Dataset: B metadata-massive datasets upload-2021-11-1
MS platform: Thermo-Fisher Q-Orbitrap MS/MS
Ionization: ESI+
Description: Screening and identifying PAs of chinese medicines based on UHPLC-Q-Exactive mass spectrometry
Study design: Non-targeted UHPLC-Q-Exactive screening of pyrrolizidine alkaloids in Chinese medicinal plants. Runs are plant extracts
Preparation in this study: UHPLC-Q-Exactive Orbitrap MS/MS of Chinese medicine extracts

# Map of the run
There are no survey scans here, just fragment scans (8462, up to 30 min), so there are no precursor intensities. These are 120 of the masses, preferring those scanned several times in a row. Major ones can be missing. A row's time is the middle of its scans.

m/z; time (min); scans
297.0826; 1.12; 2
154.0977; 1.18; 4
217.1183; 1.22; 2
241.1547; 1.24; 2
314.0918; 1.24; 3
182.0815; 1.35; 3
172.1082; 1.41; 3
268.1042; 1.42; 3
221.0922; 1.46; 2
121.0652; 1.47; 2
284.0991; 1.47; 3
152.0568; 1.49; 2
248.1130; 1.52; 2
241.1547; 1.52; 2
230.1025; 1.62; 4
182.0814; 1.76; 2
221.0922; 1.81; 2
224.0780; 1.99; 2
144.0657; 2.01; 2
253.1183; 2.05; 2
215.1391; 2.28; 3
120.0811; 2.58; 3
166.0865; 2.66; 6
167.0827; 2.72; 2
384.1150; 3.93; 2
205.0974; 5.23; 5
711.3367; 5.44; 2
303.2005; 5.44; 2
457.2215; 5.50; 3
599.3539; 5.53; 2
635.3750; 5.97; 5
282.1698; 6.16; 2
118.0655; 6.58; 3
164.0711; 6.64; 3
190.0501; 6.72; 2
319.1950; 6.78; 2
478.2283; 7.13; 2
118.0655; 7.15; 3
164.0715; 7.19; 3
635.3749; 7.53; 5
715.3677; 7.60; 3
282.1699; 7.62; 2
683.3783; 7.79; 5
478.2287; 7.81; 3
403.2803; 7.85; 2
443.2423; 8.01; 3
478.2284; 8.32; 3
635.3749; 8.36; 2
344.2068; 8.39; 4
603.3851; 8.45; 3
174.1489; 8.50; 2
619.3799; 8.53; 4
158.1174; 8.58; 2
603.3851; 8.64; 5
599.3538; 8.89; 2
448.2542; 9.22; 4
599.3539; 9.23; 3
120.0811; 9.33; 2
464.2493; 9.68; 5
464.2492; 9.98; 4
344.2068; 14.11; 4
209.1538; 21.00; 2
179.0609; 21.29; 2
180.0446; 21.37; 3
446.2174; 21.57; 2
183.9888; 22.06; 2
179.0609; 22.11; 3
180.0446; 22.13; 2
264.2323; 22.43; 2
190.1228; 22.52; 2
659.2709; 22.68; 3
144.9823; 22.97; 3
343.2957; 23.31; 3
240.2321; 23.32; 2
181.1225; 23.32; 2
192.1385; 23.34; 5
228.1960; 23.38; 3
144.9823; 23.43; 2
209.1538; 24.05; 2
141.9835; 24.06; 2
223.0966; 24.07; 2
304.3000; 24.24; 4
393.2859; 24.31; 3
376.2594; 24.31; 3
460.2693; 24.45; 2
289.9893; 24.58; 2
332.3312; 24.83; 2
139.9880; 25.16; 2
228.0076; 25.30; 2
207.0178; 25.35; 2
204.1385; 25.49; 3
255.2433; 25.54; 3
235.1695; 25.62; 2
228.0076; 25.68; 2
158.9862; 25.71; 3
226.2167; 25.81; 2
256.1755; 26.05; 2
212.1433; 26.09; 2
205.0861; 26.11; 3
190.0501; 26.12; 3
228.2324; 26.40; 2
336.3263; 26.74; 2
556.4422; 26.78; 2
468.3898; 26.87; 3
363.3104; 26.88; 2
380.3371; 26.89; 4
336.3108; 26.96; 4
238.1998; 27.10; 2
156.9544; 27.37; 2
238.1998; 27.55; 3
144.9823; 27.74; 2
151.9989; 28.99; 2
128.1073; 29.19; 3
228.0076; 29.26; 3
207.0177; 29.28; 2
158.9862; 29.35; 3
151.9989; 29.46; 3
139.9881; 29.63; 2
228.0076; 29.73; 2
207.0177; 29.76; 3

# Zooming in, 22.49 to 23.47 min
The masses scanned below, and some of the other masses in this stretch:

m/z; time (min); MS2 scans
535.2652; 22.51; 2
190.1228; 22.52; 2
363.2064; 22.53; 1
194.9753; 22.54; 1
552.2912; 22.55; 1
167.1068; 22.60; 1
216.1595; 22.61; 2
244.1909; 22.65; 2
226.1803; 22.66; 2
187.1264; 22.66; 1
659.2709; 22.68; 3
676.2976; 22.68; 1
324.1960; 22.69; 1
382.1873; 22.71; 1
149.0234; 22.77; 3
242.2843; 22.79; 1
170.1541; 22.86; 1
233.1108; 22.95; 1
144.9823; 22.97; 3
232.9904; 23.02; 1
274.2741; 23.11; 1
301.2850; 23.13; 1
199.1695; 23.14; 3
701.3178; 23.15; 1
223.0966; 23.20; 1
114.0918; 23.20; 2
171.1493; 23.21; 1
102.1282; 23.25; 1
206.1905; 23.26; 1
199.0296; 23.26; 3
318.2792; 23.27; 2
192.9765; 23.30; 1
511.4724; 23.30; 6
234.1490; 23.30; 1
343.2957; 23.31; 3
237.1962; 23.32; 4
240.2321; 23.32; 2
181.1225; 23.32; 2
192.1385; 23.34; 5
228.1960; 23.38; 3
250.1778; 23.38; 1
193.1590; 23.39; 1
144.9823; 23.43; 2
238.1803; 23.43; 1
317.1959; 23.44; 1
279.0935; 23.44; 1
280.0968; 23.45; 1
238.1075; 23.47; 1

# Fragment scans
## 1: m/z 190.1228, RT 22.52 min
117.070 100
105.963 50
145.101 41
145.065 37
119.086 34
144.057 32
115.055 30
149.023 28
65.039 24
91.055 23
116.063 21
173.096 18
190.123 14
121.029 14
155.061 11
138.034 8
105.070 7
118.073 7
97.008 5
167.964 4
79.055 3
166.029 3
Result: The ion is C12H16NO+.
Assigned peaks:
65.039 C5H5+ loss of C7H11NO
91.055 C7H7+ loss of C5H9NO
105.070 C8H9+ loss of C4H7NO
115.055 C9H7+ loss of C3H9NO
116.063 C9H8+•
117.070 C9H9+ loss of C3H7NO
119.086 C9H11+ loss of C3H5NO
144.057 C10H8O+•
145.065 C10H9O+ loss of C2H7N
145.101 C11H13+ loss of CH3NO
173.096 C12H13O+ loss of NH3
190.123 precursor

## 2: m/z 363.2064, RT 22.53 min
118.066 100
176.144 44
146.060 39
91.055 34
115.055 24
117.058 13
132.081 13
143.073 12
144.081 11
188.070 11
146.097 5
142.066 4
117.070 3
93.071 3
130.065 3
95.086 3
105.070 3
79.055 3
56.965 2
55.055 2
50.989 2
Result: Ion formula probably C23H27N2O2+.
Assigned peaks:
91.055 C7H7+
115.055 C9H7+
117.058 C8H7N+•
118.066 C8H8N+
132.081 C9H10N+
143.073 C10H9N+•
144.081 C10H10N+
146.060 C9H8NO+
146.097 C10H12N+
176.144 C12H18N+ loss of C11H9NO2
188.070 C11H10NO2+ loss of C12H17N

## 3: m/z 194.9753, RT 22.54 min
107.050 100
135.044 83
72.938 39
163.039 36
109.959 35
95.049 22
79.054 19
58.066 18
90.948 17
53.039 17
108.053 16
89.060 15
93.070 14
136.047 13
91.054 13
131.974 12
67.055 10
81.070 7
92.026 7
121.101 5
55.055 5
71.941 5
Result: No confident match or formula.

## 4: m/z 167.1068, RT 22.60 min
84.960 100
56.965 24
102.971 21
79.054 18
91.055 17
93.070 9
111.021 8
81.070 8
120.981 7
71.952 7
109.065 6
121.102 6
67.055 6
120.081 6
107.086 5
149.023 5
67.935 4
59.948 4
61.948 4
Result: Ion formula probably C10H15O2+. This spectrum alone may not be enough to confirm it. Much of the strong signal is not assigned to this ion.

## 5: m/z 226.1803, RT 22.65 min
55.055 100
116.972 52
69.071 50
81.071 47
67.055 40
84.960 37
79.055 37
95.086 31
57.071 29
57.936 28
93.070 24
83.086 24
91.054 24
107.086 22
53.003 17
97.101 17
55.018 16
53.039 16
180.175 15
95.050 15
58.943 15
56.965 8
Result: The ion is C13H24NO2+.
Assigned peaks:
53.003 C3HO+ loss of C10H23NO
53.039 C4H5+ loss of C9H19NO2
55.018 C3H3O+ loss of C10H21NO
55.055 C4H7+ loss of C9H17NO2
57.071 C4H9+ loss of C9H15NO2
67.055 C5H7+ loss of C8H17NO2
69.071 C5H9+ loss of C8H15NO2
79.055 C6H7+ loss of C7H17NO2
81.071 C6H9+ loss of C7H15NO2
83.086 C6H11+ loss of C7H13NO2
91.054 C7H7+
93.070 C7H9+ loss of C6H15NO2
95.050 C6H7O+ loss of C7H17NO
95.086 C7H11+ loss of C6H13NO2
97.101 C7H13+ loss of C6H11NO2
107.086 C8H11+ loss of C5H13NO2
180.175 C12H22N+ loss of CH2O2

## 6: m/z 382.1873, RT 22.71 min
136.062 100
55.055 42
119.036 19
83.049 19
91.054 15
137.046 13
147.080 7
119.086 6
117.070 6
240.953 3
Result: Fragments with one fitting formula: 137.046 C5H5N4O+, 136.062 C5H6N5+, 119.086 C9H11+, 119.036 C5H3N4+, 117.070 C9H9+, 91.054 C7H7+, 83.049 C5H7O+. Commonly read as 136.062 (protonated adenine), 91.054 (benzyl or tropylium), though other structures fit.

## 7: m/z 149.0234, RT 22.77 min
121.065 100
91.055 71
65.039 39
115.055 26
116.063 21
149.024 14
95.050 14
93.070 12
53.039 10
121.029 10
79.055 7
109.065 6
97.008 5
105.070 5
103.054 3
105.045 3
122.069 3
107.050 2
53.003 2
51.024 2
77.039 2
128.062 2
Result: Ion formula probably C8H5O3+. Much of the strong signal is not assigned to this ion.

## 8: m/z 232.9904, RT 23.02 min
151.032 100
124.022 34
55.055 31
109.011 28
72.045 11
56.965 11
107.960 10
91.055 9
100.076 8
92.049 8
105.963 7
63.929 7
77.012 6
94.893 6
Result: Unknown.

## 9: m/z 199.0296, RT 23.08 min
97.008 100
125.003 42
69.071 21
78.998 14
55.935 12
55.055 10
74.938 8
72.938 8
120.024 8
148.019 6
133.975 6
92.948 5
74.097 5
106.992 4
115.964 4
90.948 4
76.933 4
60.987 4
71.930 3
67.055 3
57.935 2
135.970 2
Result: Unknown.

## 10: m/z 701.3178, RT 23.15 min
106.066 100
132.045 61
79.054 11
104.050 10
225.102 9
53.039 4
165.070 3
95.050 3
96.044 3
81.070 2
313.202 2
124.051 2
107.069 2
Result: Fragments with one fitting formula: 106.066 C7H8N+, 104.050 C7H6N+, 79.054 C6H7+.

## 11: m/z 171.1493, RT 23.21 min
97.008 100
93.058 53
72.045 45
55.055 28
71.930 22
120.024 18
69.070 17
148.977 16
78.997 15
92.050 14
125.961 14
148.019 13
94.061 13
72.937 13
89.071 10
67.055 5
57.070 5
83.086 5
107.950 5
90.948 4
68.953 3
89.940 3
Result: Ion formula probably C9H19N2O+. This spectrum alone may not be enough to confirm it. Much of the strong signal is not assigned to this ion.

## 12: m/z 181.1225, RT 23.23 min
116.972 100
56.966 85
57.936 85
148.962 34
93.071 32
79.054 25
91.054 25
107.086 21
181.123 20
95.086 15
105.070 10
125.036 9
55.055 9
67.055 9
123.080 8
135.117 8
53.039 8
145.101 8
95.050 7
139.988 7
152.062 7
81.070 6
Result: Ion C11H17O2+, likely [M+H]+ of C11H16O2; structure open. Much of the strong signal is not assigned to this ion.

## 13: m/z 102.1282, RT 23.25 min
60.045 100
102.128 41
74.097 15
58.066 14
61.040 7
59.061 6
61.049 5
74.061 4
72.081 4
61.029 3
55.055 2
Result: The ion is C6H16N+. Much of the strong signal is not assigned to this ion.

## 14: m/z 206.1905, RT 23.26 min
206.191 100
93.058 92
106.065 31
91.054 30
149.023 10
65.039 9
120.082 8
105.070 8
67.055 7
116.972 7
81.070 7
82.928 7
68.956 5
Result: Ion C14H24N+, likely [M+H]+ of C14H23N; structure open. Class: Pyridines and derivatives.
Assigned peaks:
65.039 C5H5+ loss of C9H19N
67.055 C5H7+ loss of C9H17N
81.070 C6H9+ loss of C8H15N
91.054 C7H7+ loss of C7H17N
93.058 C6H7N+•
105.070 C8H9+ loss of C6H15N
106.065 C7H8N+ loss of C7H16
120.082 C8H10N+ loss of C6H14
206.191 precursor
Structure candidates for C14H23N [M+H]+, most likely first:
4-nonylpyridine, CCCCCCCCCc1ccncc1 7%
3-nonylpyridine, CCCCCCCCCc1cccnc1 4%
4-octylaniline, CCCCCCCCc1ccc(N)cc1 4%
none of these 85%

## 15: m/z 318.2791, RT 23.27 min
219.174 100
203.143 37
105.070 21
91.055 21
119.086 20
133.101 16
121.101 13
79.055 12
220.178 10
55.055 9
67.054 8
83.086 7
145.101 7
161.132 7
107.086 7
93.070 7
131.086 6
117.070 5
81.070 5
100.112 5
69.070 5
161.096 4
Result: The ion is C21H36NO+.
Assigned peaks:
55.055 C4H7+
67.054 C5H7+
69.070 C5H9+
79.055 C6H7+
81.070 C6H9+
83.086 C6H11+
91.055 C7H7+
93.070 C7H9+
100.112 C6H14N+
105.070 C8H9+
107.086 C8H11+
117.070 C9H9+
119.086 C9H11+ loss of C12H25NO
121.101 C9H13+ loss of C12H23NO
131.086 C10H11+ loss of C11H25NO
133.101 C10H13+ loss of C11H23NO
145.101 C11H13+ loss of C10H23NO
161.096 C11H13O+ loss of C10H23N
161.132 C12H17+ loss of C9H19NO
203.143 C14H19O+ loss of C7H17N
219.174 C15H23O+ loss of C6H13N

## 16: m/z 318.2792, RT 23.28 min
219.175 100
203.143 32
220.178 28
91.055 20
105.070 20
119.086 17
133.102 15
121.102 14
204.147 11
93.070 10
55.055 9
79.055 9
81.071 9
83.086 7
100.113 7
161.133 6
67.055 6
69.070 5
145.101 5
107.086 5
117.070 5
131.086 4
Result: The ion is C21H36NO+. Class: Benzene and substituted derivatives.
Assigned peaks:
55.055 C4H7+
67.055 C5H7+
69.070 C5H9+
79.055 C6H7+
81.071 C6H9+
83.086 C6H11+
91.055 C7H7+
93.070 C7H9+
100.113 C6H14N+
105.070 C8H9+
107.086 C8H11+
117.070 C9H9+
119.086 C9H11+ loss of C12H25NO
121.102 C9H13+ loss of C12H23NO
131.086 C10H11+ loss of C11H25NO
133.102 C10H13+ loss of C11H23NO
145.101 C11H13+ loss of C10H23NO
161.133 C12H17+ loss of C9H19NO
203.143 C14H19O+ loss of C7H17N
219.175 C15H23O+ loss of C6H13N

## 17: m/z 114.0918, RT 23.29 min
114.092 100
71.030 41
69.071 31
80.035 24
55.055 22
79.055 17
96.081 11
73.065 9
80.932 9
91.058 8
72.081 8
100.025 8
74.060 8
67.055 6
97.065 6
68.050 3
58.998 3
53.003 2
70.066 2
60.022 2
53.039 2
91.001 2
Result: The ion is C6H12NO+.
Assigned peaks:
53.003 C3HO+
53.039 C4H5+ loss of C2H7NO
55.055 C4H7+ loss of C2H5NO
67.055 C5H7+ loss of CH5NO
68.050 C4H6N+ loss of C2H6O
69.071 C5H9+ loss of CH3NO
70.066 C4H8N+ loss of C2H4O
72.081 C4H10N+ loss of C2H2O
73.065 C4H9O+ loss of C2H3N
74.060 C3H8NO+ loss of C3H4
79.055 C6H7+ loss of H2O + NH3
96.081 C6H10N+ loss of H2O
97.065 C6H9O+ loss of NH3
114.092 precursor

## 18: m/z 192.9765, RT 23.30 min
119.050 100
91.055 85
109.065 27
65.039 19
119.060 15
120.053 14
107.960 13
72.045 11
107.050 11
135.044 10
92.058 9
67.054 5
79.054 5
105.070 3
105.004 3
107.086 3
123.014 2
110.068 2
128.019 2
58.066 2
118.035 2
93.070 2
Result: Unknown.

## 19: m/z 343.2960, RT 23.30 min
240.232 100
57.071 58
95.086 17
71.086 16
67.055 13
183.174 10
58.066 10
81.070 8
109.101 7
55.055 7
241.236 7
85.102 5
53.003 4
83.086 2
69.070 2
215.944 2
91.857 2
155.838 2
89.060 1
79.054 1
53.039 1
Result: Lauramidopropyl betaine, C19H38N2O3, [M+H]+, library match (level 2). SMILES CCCCCCCCCCCC(=O)NCCC[N+](C)(C)CC(=O)[O-] Chain isomers are possible.
Assigned peaks:
57.071 C4H9+
58.066 C3H8N+
67.055 C5H7+
71.086 C5H11+
81.070 C6H9+
83.086 C6H11+
85.102 C6H13+
95.086 C7H11+
109.101 C8H13+
183.174 C12H23O+ loss of C7H16N2O2
240.232 C15H30NO+ loss of C4H9NO2

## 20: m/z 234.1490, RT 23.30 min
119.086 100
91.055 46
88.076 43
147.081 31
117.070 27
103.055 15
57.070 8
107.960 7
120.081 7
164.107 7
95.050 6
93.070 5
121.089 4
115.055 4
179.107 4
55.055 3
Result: The ion is C14H20NO2+.
Assigned peaks:
57.070 C4H9+ loss of C10H11NO2
88.076 C4H10NO+ loss of C10H10O
91.055 C7H7+ loss of C7H13NO2
93.070 C7H9+ loss of C7H11NO2
95.050 C6H7O+ loss of C8H13NO
103.055 C8H7+ loss of C6H13NO2
115.055 C9H7+ loss of C5H13NO2
117.070 C9H9+ loss of C5H11NO2
119.086 C9H11+ loss of C5H9NO2
120.081 C8H10N+ loss of C6H10O2
147.081 C10H11O+ loss of C4H9NO
164.107 C10H14NO+ loss of C4H6O

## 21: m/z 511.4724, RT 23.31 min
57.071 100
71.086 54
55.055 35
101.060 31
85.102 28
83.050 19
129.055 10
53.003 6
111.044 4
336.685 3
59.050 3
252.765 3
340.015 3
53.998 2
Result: The ion is C32H63O4+. Class: Fatty Acyls.
Assigned peaks:
53.003 C3HO+
55.055 C4H7+
57.071 C4H9+
71.086 C5H11+
83.050 C5H7O+
85.102 C6H13+
101.060 C5H9O2+
111.044 C6H7O2+
129.055 C6H9O3+

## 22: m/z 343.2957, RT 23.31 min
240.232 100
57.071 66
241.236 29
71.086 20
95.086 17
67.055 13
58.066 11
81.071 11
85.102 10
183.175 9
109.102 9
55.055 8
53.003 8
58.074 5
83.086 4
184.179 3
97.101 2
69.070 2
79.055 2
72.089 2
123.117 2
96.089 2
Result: The ion is C19H39N2O3+. Class: Carboxylic acids and derivatives.
Assigned peaks:
53.003 C3HO+
55.055 C4H7+
57.071 C4H9+
58.066 C3H8N+
67.055 C5H7+
71.086 C5H11+
81.071 C6H9+
83.086 C6H11+
85.102 C6H13+
95.086 C7H11+
109.102 C8H13+
183.175 C12H23O+ loss of C7H16N2O2
240.232 C15H30NO+ loss of C4H9NO2

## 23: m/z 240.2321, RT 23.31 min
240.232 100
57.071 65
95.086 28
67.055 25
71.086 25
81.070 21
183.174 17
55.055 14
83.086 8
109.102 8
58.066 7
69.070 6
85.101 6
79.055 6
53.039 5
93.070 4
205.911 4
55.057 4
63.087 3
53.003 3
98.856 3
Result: The ion is C15H30NO+.
Assigned peaks:
53.003 C3HO+
53.039 C4H5+ loss of C11H25NO
55.055 C4H7+ loss of C11H23NO
57.071 C4H9+ loss of C11H21NO
58.066 C3H8N+ loss of C12H22O
67.055 C5H7+ loss of C10H23NO
69.070 C5H9+ loss of C10H21NO
71.086 C5H11+ loss of C10H19NO
79.055 C6H7+
81.070 C6H9+ loss of C9H21NO
83.086 C6H11+ loss of C9H19NO
85.101 C6H13+ loss of C9H17NO
93.070 C7H9+
95.086 C7H11+ loss of C8H19NO
109.102 C8H13+ loss of C7H17NO
183.174 C12H23O+ loss of C3H7N
240.232 precursor
Structure candidates for C15H31NO2 [M+H-H2O]+, most likely first:
Lauric isopropanolamide, CCCCCCCCCCCC(=O)NCC(C)O 15%
N-(3-hydroxypropyl)dodecanamide, CCCCCCCCCCCC(=O)NCCCO 8%
none of these 77%

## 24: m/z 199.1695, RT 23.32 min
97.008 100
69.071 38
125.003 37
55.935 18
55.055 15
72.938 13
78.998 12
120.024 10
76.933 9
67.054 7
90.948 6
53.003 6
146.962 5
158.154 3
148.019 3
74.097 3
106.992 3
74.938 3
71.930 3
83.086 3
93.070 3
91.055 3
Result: The ion is C12H23O2+. A better scan would help confirm this. Much of the strong signal is not assigned to this ion.

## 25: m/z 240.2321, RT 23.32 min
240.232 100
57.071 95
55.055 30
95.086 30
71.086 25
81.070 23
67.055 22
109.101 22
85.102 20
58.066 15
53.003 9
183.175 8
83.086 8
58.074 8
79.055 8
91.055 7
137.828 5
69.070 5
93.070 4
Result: The ion is C15H30NO+.
Assigned peaks:
53.003 C3HO+
55.055 C4H7+ loss of C11H23NO
57.071 C4H9+ loss of C11H21NO
58.066 C3H8N+ loss of C12H22O
67.055 C5H7+ loss of C10H23NO
69.070 C5H9+ loss of C10H21NO
71.086 C5H11+ loss of C10H19NO
79.055 C6H7+
81.070 C6H9+ loss of C9H21NO
83.086 C6H11+ loss of C9H19NO
85.102 C6H13+ loss of C9H17NO
91.055 C7H7+
93.070 C7H9+
95.086 C7H11+ loss of C8H19NO
109.101 C8H13+ loss of C7H17NO
183.175 C12H23O+ loss of C3H7N
240.232 precursor
Structure candidates for C15H31NO2 [M+H-H2O]+, most likely first:
Lauric isopropanolamide, CCCCCCCCCCCC(=O)NCC(C)O 15%
N-(3-hydroxypropyl)dodecanamide, CCCCCCCCCCCC(=O)NCCCO 8%
none of these 77%

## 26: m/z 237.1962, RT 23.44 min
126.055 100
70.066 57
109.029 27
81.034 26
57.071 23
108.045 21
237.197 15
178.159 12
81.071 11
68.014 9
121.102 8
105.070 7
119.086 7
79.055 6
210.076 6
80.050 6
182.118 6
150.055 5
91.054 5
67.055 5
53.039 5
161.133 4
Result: Ion C14H25N2O+, likely [M+H]+ of C14H24N2O; structure open. A better scan would help confirm this.
Assigned peaks:
53.039 C4H5+ loss of C10H20N2O
57.071 C4H9+ loss of C10H16N2O
67.055 C5H7+ loss of C9H18N2O
68.014 C3H2NO+ loss of C11H23N
70.066 C4H8N+ loss of C10H17NO
79.055 C6H7+ loss of C8H18N2O
80.050 C5H6N+ loss of C9H19NO
81.034 C5H5O+ loss of C9H20N2
81.071 C6H9+ loss of C8H16N2O
91.054 C7H7+ loss of C7H18N2O
105.070 C8H9+ loss of C6H16N2O
108.045 C6H6NO+ loss of C8H19N
119.086 C9H11+ loss of C5H14N2O
121.102 C9H13+ loss of C5H12N2O
161.133 C12H17+ loss of C2H8N2O
178.159 C12H20N+ loss of C2H5NO
237.197 precursor

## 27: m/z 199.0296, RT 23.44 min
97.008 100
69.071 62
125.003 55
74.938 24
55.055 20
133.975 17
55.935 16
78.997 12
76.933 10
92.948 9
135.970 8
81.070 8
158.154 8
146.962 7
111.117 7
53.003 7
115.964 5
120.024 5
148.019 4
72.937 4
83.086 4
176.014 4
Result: No annotation.

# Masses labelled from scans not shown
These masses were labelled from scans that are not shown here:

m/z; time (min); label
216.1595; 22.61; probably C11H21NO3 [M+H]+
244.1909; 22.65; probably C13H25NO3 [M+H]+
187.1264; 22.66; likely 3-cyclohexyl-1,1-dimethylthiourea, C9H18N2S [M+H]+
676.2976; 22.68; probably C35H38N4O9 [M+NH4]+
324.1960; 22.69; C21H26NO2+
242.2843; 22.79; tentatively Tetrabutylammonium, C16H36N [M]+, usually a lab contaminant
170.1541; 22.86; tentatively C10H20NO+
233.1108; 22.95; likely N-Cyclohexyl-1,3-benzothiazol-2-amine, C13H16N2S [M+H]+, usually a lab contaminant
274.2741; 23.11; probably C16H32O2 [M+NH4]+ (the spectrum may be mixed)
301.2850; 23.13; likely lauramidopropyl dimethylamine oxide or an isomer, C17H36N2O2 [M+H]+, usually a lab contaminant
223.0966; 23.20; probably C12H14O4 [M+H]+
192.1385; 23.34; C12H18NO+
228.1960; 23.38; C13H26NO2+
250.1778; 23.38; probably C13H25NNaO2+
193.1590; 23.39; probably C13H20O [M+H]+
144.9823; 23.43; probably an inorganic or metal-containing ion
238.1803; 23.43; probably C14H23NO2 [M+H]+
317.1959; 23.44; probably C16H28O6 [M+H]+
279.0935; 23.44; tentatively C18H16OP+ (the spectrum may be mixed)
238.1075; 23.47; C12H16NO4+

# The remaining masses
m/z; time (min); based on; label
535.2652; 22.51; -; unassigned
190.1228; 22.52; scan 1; C12H16NO+
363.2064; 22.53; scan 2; tentatively C23H27N2O2+
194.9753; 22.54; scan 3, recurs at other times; unassigned (perhaps background, or a peak's tail)
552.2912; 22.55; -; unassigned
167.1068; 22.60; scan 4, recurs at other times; tentatively C10H15O2+ (the spectrum may be mixed) (perhaps background, or a peak's tail)
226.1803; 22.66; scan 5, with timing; probably [M+H-H2O]+ of the molecule that gives 244.1909 (C13H25NO3)
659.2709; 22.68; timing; probably [M+H]+ of the molecule that gives 676.2976 (C35H38N4O9)
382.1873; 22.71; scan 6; unassigned
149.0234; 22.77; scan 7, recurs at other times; tentatively C8H5O3+ (the spectrum may be mixed) (perhaps background, or a peak's tail)
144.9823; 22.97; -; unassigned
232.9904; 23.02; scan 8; unassigned
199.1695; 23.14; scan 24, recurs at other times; probably C12H23O2+ (the spectrum may be mixed) (perhaps background, or a peak's tail)
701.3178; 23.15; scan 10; unassigned
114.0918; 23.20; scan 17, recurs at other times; C6H12NO+ (perhaps background, or a peak's tail)
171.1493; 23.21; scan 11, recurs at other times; tentatively C9H19N2O+ (the spectrum may be mixed) (perhaps background, or a peak's tail)
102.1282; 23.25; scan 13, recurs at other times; probably C6H16N+ (the spectrum may be mixed) (perhaps background, or a peak's tail)
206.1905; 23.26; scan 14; probably C14H23N [M+H]+
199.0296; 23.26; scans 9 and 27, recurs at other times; unassigned (perhaps background, or a peak's tail)
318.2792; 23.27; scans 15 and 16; C21H36NO+
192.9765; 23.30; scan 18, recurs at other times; unassigned (perhaps background, or a peak's tail)
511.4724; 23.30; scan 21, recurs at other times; C32H63O4+ (perhaps background, or a peak's tail)
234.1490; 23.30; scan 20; C14H20NO2+
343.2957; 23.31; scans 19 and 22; putatively Lauramidopropyl betaine or an isomer, C19H38N2O3 [M+H]+, usually a lab contaminant
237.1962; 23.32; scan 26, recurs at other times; probably C14H24N2O [M+H]+ (perhaps background, or a peak's tail)
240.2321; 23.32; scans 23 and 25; C15H30NO+
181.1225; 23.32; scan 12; probably C11H16O2 [M+H]+ (the spectrum may be mixed)
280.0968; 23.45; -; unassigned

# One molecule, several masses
- At 22.65 min, 2 masses probably come from one molecule, C13H25NO3: 244.1909 [M+H]+ and 226.1803 [M+H-H2O]+.
- At 22.68 min, 2 masses probably come from one molecule, C35H38N4O9: 676.2976 [M+NH4]+ and 659.2709 [M+H]+.